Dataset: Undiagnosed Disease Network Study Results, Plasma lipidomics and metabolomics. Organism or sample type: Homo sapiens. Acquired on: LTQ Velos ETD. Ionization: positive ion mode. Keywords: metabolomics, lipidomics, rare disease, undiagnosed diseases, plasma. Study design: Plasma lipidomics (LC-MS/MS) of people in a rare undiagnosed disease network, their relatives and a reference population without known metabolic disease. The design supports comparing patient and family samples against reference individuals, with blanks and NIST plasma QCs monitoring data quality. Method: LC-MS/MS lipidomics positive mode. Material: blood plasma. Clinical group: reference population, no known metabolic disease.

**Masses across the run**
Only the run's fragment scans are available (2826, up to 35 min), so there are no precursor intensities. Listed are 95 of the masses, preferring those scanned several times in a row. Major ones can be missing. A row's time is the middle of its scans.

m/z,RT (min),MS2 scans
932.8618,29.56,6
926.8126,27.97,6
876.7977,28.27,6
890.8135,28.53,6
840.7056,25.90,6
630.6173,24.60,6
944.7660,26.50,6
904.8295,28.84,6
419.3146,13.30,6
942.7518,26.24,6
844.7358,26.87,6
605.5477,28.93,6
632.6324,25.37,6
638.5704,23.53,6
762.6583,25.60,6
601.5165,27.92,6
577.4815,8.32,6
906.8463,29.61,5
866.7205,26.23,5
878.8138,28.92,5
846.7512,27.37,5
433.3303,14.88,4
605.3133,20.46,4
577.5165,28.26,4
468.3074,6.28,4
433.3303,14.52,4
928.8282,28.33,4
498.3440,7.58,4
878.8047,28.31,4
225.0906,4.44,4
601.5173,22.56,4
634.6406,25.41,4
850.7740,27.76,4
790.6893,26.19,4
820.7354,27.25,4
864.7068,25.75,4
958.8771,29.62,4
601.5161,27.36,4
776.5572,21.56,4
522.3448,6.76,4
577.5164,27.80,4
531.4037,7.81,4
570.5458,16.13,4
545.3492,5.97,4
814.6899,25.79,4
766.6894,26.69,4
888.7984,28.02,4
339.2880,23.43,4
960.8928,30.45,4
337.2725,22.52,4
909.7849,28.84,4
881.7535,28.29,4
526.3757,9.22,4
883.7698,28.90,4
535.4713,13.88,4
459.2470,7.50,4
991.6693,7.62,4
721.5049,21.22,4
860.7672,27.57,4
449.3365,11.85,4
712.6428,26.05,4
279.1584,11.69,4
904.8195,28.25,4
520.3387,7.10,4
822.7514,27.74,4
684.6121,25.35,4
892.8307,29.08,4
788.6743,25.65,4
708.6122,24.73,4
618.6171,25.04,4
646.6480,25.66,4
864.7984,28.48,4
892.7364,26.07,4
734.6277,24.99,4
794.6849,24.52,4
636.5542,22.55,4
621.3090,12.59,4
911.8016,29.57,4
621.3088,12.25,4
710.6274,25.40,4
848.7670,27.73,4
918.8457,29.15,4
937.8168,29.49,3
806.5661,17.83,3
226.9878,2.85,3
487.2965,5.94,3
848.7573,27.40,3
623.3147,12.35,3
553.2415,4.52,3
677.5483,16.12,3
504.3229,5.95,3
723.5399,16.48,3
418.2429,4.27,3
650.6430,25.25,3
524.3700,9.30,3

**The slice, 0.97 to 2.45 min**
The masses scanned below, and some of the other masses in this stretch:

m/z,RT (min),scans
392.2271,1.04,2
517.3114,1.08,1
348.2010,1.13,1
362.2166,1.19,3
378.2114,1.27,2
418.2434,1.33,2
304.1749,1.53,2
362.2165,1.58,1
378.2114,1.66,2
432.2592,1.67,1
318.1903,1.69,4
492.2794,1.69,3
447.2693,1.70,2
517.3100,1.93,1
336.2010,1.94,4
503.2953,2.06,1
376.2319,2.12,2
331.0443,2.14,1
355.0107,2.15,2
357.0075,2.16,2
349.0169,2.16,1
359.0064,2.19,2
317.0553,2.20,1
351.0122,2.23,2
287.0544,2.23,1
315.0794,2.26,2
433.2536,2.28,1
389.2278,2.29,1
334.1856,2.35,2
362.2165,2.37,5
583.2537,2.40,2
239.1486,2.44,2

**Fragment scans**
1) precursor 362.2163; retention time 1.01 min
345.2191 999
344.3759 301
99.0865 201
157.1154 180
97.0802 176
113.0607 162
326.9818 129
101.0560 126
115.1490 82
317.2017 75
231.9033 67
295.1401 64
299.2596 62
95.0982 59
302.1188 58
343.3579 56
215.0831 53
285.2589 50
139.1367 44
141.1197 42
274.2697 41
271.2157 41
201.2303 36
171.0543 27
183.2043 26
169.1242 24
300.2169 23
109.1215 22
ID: The ion is C17H32NO7+. A better scan would help confirm this. Some main peaks are unassigned, so the spectrum may be mixed.

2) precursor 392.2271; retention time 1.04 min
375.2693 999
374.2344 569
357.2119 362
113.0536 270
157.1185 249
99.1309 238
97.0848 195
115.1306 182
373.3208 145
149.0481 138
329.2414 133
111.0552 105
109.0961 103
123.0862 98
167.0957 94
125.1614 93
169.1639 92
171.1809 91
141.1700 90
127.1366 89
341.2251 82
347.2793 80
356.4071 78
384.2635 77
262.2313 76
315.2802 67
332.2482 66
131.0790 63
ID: By mass alone: 111.0552 C5H7N2O+.

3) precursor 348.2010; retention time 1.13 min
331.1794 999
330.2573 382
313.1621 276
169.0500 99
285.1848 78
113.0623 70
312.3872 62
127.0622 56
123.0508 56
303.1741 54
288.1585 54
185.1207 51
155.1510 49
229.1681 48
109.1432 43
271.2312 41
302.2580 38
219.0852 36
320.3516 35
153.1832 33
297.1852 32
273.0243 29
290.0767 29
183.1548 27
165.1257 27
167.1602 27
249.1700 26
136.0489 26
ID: Best ion formula, uncertain: C16H30NO7+. A better scan would help confirm this.

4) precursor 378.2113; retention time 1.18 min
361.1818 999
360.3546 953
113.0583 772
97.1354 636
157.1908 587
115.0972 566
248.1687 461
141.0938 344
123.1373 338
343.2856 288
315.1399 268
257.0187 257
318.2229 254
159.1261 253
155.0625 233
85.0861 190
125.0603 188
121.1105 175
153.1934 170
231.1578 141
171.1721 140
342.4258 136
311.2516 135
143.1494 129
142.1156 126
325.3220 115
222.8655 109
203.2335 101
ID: Best ion formula, uncertain: C17H32NO8+. A better scan would help confirm this. Some main peaks are unassigned, so the spectrum may be mixed.

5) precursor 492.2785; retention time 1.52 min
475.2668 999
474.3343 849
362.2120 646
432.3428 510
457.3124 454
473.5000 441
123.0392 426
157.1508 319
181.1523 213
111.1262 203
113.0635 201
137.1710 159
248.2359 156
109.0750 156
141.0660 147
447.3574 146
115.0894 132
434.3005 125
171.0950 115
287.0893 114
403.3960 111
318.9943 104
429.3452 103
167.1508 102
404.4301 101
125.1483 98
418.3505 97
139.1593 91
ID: The ion is C23H42NO10+. A better scan would help confirm this. Some main peaks are unassigned, so the spectrum may be mixed.

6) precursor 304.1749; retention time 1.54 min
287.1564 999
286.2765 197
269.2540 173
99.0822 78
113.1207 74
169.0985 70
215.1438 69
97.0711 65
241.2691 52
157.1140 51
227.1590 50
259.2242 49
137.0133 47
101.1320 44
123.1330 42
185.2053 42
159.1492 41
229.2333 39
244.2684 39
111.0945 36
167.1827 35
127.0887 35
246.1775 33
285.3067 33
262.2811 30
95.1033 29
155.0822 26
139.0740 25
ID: Best ion formula, uncertain: C14H26NO6+. A better scan would help confirm this. Some main peaks are unassigned, so the spectrum may be mixed.

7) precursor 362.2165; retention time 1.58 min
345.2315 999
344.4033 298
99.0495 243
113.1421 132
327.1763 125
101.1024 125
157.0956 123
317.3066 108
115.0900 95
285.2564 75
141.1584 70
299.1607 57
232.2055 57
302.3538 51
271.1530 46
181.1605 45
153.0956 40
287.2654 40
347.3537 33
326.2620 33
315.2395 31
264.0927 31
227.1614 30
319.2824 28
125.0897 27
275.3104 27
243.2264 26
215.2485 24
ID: The ion is C17H32NO7+. A better scan would help confirm this. Some main peaks are unassigned, so the spectrum may be mixed.

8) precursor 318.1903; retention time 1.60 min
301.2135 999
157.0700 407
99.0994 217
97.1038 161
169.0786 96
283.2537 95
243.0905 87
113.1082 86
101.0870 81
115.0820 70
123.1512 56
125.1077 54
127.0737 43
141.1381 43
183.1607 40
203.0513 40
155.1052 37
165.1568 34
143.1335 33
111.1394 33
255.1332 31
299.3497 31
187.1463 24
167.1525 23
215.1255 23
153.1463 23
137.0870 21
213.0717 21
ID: The ion is C15H28NO6+. A better scan would help confirm this. Some main peaks are unassigned, so the spectrum may be mixed.

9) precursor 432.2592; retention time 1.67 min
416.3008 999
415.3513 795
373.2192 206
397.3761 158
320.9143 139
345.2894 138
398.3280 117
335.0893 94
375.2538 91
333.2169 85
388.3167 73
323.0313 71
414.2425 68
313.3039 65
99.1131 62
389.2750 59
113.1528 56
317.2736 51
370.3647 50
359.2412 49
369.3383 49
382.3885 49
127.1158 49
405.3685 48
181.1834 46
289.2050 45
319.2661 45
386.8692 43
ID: Best ion formula, uncertain: C21H38NO8+. A better scan would help confirm this. Some main peaks are unassigned, so the spectrum may be mixed.

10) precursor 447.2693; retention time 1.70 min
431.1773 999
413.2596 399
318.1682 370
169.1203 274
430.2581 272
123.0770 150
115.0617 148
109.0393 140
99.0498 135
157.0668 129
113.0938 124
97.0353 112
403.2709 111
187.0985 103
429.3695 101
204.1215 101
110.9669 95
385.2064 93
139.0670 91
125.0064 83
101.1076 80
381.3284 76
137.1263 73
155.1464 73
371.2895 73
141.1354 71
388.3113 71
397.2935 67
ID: By mass alone: 109.0393 C5H5N2O+, 101.1076 C5H13N2+.

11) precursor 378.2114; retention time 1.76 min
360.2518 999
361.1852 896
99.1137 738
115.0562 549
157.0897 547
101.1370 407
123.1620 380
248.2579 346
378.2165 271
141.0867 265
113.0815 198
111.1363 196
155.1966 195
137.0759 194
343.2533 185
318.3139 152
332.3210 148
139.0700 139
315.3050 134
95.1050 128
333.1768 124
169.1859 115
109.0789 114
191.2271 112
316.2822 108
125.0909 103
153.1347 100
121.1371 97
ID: Precursor loses NH3 to 361.1852. By mass alone: 113.0815 C4H9N4+.

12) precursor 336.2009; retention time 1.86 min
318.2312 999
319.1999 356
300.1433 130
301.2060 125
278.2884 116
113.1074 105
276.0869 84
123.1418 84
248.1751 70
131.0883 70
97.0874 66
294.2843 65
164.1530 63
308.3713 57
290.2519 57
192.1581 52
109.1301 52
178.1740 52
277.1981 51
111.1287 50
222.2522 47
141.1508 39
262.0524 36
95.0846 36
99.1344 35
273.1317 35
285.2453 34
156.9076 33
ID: Best ion formula, uncertain: C15H30NO7+. Another ion of the same compound would help confirm this. Some main peaks are unassigned, so the spectrum may be mixed.

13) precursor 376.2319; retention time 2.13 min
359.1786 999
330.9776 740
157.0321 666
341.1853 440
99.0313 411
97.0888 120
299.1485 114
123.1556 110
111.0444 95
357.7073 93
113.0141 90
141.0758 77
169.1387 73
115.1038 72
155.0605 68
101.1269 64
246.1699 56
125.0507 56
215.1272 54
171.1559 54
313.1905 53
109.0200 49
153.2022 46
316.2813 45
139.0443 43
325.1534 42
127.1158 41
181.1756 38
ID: By mass alone: 155.0605 C10H7N2+, 111.0444 C6H7O2+.

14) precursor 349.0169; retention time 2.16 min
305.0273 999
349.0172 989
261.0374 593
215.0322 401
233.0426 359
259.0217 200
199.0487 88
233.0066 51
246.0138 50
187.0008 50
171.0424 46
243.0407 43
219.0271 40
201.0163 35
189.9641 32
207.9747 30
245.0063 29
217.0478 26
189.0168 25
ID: Ranked ion formulas (unconfirmed): C9H10N4O9P+ 0.26. Precursor loses CO2 to 305.0273.

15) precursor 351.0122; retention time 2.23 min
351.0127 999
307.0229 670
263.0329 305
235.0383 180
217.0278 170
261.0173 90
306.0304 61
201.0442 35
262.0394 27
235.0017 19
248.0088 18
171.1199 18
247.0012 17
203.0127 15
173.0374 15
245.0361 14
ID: Probably not a sample metabolite as such: iron adduct ion, FeC12H16O7Na+.

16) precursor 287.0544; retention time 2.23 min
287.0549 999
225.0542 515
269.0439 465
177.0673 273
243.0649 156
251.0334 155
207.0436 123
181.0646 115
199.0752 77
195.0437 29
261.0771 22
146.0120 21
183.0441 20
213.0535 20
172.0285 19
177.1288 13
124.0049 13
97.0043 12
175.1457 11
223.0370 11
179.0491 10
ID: Precursor loses H2O to 269.0439, 2 H2O to 251.0334, CO2 to 243.0649.

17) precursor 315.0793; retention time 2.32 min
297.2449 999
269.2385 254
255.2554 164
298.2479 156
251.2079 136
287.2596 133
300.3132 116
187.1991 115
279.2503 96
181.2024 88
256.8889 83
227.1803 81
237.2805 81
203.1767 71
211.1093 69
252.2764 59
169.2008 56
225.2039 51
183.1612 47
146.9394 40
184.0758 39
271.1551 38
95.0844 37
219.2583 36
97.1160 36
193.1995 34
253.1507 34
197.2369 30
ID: Best ion formula, uncertain: C10H16N2NaO8+. Another ion of the same compound would help confirm this.

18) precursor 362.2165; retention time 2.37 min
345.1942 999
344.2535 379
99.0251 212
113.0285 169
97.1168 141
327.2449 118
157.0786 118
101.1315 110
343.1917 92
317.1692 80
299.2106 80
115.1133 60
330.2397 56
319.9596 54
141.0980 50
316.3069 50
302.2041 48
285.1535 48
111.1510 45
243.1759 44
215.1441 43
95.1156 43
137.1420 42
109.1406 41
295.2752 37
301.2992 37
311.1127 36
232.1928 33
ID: The ion is C17H32NO7+. A better scan would help confirm this.

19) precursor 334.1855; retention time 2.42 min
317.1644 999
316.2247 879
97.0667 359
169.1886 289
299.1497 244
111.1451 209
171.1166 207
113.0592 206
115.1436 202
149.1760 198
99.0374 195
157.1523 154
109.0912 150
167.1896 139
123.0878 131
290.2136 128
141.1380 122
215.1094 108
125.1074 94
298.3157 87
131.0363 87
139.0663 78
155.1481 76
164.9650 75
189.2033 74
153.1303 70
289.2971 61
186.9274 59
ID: The ion is C15H28NO7+. A better scan would help confirm this. Some main peaks are unassigned, so the spectrum may be mixed.

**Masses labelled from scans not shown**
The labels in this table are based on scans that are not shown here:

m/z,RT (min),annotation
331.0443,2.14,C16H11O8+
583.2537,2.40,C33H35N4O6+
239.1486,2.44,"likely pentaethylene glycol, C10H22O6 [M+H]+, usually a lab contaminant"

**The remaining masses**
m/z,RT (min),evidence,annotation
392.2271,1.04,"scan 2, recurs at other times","unassigned (perhaps background, or a peak's tail)"
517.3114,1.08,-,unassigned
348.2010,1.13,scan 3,tentatively C16H30NO7+
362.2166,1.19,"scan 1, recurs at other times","probably C17H32NO7+ (the spectrum may be mixed) (perhaps background, or a peak's tail)"
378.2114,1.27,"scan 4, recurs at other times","tentatively C17H32NO8+ (the spectrum may be mixed) (perhaps background, or a peak's tail)"
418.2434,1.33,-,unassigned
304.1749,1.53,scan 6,tentatively C14H26NO6+ (the spectrum may be mixed)
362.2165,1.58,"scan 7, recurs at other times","probably C17H32NO7+ (the spectrum may be mixed) (perhaps background, or a peak's tail)"
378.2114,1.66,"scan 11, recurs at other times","unassigned (perhaps background, or a peak's tail)"
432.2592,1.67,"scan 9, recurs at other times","tentatively C21H38NO8+ (the spectrum may be mixed) (perhaps background, or a peak's tail)"
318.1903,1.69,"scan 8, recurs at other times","probably C15H28NO6+ (the spectrum may be mixed) (perhaps background, or a peak's tail)"
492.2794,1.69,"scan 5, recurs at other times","probably C23H42NO10+ (the spectrum may be mixed) (perhaps background, or a peak's tail)"
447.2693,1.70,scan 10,unassigned
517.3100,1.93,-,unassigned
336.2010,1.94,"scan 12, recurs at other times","tentatively C15H30NO7+ (the spectrum may be mixed) (perhaps background, or a peak's tail)"
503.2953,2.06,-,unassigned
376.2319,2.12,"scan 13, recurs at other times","unassigned (perhaps background, or a peak's tail)"
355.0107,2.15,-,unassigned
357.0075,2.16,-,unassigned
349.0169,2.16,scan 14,unassigned
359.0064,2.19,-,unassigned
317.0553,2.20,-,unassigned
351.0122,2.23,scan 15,probably an iron adduct ion
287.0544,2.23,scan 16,unassigned
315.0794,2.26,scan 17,tentatively C10H16N2NaO8+
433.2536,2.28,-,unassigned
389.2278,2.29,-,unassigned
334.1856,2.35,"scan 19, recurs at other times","probably C15H28NO7+ (the spectrum may be mixed) (perhaps background, or a peak's tail)"
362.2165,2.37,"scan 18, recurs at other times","probably C17H32NO7+ (perhaps background, or a peak's tail)"